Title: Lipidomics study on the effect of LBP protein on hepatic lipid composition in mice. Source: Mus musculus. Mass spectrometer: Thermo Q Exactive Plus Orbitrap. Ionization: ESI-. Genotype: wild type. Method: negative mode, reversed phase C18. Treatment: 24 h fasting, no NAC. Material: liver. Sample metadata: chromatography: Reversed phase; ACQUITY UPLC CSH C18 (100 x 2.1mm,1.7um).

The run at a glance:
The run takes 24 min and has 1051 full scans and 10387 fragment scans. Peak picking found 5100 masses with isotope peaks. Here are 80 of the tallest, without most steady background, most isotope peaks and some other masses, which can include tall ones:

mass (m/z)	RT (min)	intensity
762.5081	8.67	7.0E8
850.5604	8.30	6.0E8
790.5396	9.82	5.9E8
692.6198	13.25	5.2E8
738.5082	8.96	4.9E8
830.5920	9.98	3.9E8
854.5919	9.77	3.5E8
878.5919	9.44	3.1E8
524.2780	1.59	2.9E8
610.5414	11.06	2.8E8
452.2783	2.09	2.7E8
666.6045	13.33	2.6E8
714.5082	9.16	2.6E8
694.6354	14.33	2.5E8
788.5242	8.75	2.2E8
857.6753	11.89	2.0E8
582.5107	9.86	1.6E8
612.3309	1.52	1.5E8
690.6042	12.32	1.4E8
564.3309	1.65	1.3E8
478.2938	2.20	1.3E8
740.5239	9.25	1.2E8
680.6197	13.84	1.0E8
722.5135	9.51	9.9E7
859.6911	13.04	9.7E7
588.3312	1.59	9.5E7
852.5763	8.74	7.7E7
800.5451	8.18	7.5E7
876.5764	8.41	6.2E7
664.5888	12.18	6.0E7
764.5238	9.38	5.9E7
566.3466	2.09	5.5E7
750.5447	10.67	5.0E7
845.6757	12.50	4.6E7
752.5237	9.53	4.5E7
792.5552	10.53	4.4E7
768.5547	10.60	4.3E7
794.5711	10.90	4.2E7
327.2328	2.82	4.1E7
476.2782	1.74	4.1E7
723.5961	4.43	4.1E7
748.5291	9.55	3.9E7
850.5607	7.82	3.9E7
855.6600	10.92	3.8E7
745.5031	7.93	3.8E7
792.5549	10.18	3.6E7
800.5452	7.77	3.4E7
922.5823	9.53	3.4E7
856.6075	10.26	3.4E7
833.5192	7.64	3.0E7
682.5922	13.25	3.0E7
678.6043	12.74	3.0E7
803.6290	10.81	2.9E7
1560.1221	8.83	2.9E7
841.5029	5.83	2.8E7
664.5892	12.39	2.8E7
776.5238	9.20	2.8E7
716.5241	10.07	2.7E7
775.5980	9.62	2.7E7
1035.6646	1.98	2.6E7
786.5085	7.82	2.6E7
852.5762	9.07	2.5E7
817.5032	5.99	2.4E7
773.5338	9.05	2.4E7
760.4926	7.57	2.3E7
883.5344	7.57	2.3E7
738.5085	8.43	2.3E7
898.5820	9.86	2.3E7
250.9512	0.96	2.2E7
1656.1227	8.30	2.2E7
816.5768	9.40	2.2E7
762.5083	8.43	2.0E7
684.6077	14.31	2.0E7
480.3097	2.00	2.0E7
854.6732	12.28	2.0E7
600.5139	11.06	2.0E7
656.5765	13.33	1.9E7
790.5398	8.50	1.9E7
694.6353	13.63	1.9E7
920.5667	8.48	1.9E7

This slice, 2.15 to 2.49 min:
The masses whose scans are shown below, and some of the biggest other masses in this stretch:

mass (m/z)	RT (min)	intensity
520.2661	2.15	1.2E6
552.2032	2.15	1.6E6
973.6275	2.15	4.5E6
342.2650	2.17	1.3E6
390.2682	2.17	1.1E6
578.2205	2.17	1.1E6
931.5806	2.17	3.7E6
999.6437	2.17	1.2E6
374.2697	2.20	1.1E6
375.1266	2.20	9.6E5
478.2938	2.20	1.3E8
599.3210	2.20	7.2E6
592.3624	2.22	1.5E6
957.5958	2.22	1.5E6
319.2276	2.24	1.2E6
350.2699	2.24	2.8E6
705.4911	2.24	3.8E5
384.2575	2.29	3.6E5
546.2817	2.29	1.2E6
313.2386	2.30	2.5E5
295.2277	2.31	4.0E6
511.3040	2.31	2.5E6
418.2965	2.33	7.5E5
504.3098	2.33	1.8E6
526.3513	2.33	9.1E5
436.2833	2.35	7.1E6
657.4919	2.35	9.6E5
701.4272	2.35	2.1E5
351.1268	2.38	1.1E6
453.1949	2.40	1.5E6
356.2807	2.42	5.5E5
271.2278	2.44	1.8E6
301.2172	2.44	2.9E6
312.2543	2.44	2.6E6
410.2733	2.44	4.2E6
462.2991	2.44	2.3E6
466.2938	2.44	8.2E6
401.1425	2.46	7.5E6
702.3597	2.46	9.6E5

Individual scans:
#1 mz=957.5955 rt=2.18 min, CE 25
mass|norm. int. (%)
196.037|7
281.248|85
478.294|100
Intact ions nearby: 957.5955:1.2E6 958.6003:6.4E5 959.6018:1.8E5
Ion formula probably C46H91N2O14P2-. Confidence 0.83. Likely class: Glycerophospholipids.
Peaks:
- 196.037 C5H11NO5P-
- 281.248 C18H33O2-
- 478.294 C23H45NO7P-

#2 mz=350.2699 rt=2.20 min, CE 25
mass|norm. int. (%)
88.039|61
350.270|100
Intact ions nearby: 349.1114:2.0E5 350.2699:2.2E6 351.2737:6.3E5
Ion formula probably C21H36NO3-.

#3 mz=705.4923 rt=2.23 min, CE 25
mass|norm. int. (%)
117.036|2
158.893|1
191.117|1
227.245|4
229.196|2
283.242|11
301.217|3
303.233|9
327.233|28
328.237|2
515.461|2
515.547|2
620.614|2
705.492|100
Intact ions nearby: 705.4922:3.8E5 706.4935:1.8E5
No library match. Formula: undetermined.

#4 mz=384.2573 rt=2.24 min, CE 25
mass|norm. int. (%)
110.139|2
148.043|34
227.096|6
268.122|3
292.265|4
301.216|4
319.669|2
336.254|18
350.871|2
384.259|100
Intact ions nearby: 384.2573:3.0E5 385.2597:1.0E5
Tentatively the lipid FA 16:1 amide of methionine (C21H39NO3S, [M-H]-). Confidence 0.59.
Peaks:
- 148.043 C5H10NO2S-
- 292.265 C19H34NO- (C2H4O2S lost)
- 301.216 C20H29O2-
- 336.254 C20H34NO3- (CH4S lost)
- 384.259 C21H38NO3S- (precursor)

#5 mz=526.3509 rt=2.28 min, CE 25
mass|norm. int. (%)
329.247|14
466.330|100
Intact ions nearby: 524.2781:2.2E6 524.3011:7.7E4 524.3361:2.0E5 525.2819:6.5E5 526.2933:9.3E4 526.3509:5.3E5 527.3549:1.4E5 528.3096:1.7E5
C25H53NO8P-; most likely C24H52NO6P as [M+HCOO]-. No structure assigned. Confidence 0.92. Likely class: Glycerophospholipids. This scan alone may not settle the call.
Peaks:
- 466.330 C23H49NO6P- (C2H4O2 lost)

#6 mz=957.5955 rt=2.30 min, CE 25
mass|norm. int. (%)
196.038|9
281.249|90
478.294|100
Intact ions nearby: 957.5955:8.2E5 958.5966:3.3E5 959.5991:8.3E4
Ion formula probably C46H91N2O14P2-. Confidence 0.83. Likely class: Glycerophospholipids.
Peaks:
- 196.038 C5H11NO5P-
- 281.249 C18H33O2-
- 478.294 C23H45NO7P-

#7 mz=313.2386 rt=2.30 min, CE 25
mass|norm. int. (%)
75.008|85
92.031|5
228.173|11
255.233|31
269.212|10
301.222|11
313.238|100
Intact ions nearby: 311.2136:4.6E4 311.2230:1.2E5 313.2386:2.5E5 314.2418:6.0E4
C18H33O4-; most likely C18H34O4 as [M-H]-. No structure assigned.

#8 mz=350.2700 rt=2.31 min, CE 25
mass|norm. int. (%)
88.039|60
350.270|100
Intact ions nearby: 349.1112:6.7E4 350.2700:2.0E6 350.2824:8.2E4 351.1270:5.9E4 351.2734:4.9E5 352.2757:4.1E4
Ion formula probably C21H36NO3-.

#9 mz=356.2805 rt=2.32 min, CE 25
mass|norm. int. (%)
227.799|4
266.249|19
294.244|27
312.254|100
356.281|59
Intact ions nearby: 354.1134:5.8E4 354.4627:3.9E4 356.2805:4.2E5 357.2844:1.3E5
[M-H]- of C20H39NO4; a weak lead is Thr-C16:0, CCCCCCCCCCCCCCCC(=O)NC(C(=O)O)C(C)O or something close to it. Confidence 0.60. Likely class: Carboxylic acids and derivatives.
Peaks:
- 266.249 C17H32NO- (C3H6O3 lost)
- 294.244 C18H32NO2- (C2H6O2 lost)
- 312.254 C18H34NO3- (C2H4O lost)
- 356.281 C20H38NO4- (precursor)

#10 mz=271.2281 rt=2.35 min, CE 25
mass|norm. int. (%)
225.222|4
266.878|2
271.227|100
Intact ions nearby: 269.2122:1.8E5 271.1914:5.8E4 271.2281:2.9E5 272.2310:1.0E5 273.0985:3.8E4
Ion formula C16H31O3-; adduct and structure open. This scan alone may not settle the call. Confidence 0.95.
Peaks:
- 225.222 C15H29O- (CH2O2 lost)
- 271.227 C16H31O3- (precursor)

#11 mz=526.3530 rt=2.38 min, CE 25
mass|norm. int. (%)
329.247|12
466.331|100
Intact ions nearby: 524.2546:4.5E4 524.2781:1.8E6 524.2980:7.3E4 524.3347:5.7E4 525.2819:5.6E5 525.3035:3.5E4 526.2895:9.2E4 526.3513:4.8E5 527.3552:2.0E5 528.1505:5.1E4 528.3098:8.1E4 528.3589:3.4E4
Tentatively the lipid LPC O-16:0 (C24H52NO6P, [M+HCOO]-). This scan alone may not settle the call. Confidence 0.56.
Peaks:
- 466.331 C23H49NO6P- (C2H4O2 lost)

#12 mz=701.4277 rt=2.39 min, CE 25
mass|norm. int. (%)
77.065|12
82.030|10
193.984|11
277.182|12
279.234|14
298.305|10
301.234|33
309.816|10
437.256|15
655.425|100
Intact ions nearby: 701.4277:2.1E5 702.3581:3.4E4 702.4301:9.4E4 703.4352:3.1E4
Ion formula probably C40H61O10-. This scan alone may not settle the call.

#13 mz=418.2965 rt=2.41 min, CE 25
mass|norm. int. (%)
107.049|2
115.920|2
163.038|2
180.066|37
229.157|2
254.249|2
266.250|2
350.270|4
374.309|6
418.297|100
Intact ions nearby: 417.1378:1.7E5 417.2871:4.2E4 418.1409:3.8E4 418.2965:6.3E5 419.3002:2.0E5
Ion formula probably C25H40NO4-. This scan alone may not settle the call. Confidence 0.73.
Peaks:
- 107.049 C7H7O-
- 180.066 C9H10NO3-
- 254.249 C16H32NO- (C9H8O3 lost)
- 266.250 C17H32NO- (C8H8O3 lost)
- 350.270 C21H36NO3- (C4H4O lost)
- 418.297 C25H40NO4- (precursor)
Candidates for C25H41NO4 [M-H]-, with the chance of each:
- Tyr-C16:0, CCCCCCCCCCCCCCCC(=O)NC(Cc1ccc(O)cc1)C(=O)O 0.19
- CCCCCCCCCCCCCCCC(=O)NC(Cc1ccccc1O)C(=O)O (in silico) 0.03
- not listed 0.78

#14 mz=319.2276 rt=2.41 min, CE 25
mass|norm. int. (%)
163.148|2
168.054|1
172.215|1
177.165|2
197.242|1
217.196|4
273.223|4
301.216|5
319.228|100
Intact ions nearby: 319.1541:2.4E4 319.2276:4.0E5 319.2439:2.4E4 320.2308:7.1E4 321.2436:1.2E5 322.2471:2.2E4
Ion formula C20H31O3-; adduct and structure open. Confidence 1.00.
Peaks:
- 163.148 C12H19- (C8H12O3 lost)
- 177.165 C13H21- (C7H10O3 lost)
- 217.196 C16H25- (C4H6O3 lost)
- 273.223 C19H29O- (CH2O2 lost)
- 319.228 C20H31O3- (precursor)

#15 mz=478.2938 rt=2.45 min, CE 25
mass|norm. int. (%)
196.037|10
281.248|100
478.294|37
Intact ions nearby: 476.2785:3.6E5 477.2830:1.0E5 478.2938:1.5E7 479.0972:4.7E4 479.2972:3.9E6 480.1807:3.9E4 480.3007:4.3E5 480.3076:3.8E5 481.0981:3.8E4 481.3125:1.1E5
Fragments are those of a lysophosphatidylethanolamine. Mass fits LPE 18:1, C23H46NO7P, as [M-H]-.
Peaks:
- 196.037 C5H11NO5P-
- 281.248 C18H33O2- (C5H12NO5P lost)
- 478.294 C23H45NO7P- (precursor)

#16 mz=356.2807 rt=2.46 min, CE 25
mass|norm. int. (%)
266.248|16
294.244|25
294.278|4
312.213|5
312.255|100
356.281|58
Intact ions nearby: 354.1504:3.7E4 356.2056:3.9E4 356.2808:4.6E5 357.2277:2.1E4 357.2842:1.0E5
[M-H]- of C20H39NO4; a weak lead is Thr-C16:0, CCCCCCCCCCCCCCCC(=O)NC(C(=O)O)C(C)O or something close to it. Confidence 0.60.
Peaks:
- 266.248 C17H32NO- (C3H6O3 lost)
- 294.244 C18H32NO2- (C2H6O2 lost)
- 312.255 C18H34NO3- (C2H4O lost)
- 356.281 C20H38NO4- (precursor)

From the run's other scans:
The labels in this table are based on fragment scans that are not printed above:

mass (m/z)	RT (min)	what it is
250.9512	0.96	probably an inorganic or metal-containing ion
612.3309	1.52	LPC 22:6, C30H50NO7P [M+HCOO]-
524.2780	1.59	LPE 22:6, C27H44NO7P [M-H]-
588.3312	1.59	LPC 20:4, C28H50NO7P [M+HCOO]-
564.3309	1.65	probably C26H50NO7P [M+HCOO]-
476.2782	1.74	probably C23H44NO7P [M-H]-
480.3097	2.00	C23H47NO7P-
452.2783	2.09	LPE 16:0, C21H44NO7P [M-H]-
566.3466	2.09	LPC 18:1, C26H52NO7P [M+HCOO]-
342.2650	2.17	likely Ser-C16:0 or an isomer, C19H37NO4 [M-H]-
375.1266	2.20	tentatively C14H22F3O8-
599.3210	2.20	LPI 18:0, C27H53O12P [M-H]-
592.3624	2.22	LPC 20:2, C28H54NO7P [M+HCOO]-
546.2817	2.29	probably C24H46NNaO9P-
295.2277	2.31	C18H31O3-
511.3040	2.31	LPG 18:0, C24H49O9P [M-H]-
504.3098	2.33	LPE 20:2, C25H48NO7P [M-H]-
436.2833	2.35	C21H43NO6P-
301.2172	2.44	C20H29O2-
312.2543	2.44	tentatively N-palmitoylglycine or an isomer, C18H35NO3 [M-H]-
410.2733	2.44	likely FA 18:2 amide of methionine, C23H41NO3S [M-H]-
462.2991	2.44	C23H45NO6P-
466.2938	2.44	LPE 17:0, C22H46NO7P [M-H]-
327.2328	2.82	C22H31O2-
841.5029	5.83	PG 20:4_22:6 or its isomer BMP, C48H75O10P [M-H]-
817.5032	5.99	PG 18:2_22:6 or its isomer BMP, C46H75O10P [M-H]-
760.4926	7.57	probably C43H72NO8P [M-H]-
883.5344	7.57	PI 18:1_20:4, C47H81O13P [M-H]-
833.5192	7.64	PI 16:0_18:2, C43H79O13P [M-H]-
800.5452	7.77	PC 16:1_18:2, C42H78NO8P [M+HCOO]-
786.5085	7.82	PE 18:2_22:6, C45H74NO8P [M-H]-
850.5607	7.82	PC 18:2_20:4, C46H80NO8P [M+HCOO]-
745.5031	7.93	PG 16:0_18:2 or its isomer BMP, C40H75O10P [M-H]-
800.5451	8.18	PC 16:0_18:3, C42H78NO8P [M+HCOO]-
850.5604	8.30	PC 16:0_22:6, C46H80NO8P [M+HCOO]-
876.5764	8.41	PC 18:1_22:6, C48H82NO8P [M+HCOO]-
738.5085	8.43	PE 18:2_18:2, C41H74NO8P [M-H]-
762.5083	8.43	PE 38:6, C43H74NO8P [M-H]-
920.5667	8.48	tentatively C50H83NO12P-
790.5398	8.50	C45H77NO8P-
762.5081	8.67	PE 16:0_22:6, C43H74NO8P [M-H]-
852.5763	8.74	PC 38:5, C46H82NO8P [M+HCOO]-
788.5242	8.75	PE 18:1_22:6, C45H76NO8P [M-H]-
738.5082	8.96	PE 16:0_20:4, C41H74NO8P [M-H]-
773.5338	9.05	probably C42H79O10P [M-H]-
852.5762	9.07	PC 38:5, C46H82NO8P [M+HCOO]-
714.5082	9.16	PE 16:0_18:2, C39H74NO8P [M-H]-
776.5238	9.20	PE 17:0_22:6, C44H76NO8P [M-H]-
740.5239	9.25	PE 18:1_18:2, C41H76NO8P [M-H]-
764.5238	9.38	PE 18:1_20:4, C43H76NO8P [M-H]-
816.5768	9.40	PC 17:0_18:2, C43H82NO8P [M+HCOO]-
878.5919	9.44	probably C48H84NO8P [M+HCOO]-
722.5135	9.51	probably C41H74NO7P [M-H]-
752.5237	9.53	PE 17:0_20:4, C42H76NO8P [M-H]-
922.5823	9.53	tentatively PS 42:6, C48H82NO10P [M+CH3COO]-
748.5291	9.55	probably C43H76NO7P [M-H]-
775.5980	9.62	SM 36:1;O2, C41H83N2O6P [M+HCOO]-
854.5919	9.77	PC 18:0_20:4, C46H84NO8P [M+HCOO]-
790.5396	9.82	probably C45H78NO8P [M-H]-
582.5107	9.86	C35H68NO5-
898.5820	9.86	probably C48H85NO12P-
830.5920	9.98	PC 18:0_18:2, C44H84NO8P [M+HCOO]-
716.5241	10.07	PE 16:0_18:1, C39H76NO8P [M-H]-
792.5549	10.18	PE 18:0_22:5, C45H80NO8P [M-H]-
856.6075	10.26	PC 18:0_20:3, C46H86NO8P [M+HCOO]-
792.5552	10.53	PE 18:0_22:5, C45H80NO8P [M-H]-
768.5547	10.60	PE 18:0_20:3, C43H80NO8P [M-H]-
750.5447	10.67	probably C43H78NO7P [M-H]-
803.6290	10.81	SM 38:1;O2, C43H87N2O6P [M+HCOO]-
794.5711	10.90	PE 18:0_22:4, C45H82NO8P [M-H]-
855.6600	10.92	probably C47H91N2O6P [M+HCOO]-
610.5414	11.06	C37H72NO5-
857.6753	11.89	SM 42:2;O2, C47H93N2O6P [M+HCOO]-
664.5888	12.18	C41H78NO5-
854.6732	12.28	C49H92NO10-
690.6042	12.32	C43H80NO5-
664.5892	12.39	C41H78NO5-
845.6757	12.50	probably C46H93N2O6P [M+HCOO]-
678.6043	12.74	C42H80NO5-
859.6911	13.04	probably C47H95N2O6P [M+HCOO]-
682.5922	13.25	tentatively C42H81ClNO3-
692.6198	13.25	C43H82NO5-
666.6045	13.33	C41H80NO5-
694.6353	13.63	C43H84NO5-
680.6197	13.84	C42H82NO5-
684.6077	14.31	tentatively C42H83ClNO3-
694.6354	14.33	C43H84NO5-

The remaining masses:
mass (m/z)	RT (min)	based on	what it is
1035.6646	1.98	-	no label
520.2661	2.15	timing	probably [M-H+HCOONa]- of the molecule that gives 452.2783 (LPE 16:0)
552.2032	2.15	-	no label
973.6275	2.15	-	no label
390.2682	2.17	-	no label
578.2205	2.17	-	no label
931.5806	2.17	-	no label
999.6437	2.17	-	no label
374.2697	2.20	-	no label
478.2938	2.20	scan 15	LPE 18:1, C23H46NO7P [M-H]-
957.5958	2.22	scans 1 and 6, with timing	probably [2M-H]- of the molecule that gives 478.2938 (LPE 18:1)
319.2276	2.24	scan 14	C20H31O3-
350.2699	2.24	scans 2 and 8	tentatively C21H36NO3-
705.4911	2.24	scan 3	no label
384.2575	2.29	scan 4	tentatively FA 16:1 amide of methionine, C21H39NO3S [M-H]-
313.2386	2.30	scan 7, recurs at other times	probably C18H34O4 [M-H]- (perhaps background, or a peak's tail)
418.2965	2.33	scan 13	tentatively C25H40NO4-
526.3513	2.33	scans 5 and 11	tentatively LPC O-16:0, C24H52NO6P [M+HCOO]-
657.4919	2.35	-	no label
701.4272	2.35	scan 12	tentatively C40H61O10-
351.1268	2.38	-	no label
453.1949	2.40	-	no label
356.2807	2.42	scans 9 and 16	tentatively Thr-C16:0 or an isomer, C20H39NO4 [M-H]-
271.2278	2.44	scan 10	probably C16H31O3-
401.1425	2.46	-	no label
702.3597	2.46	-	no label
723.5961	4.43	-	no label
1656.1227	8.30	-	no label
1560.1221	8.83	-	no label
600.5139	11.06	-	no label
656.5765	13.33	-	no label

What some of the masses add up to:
- At 2.09 min, 2 masses probably come from one molecule, LPE 16:0 (C21H44NO7P): 452.2783 [M-H]- and 520.2661 [M-H+HCOONa]-.
- At 2.20 min, 2 masses probably come from one molecule, LPE 18:1 (C23H46NO7P): 478.2938 [M-H]- and 957.5958 [2M-H]-.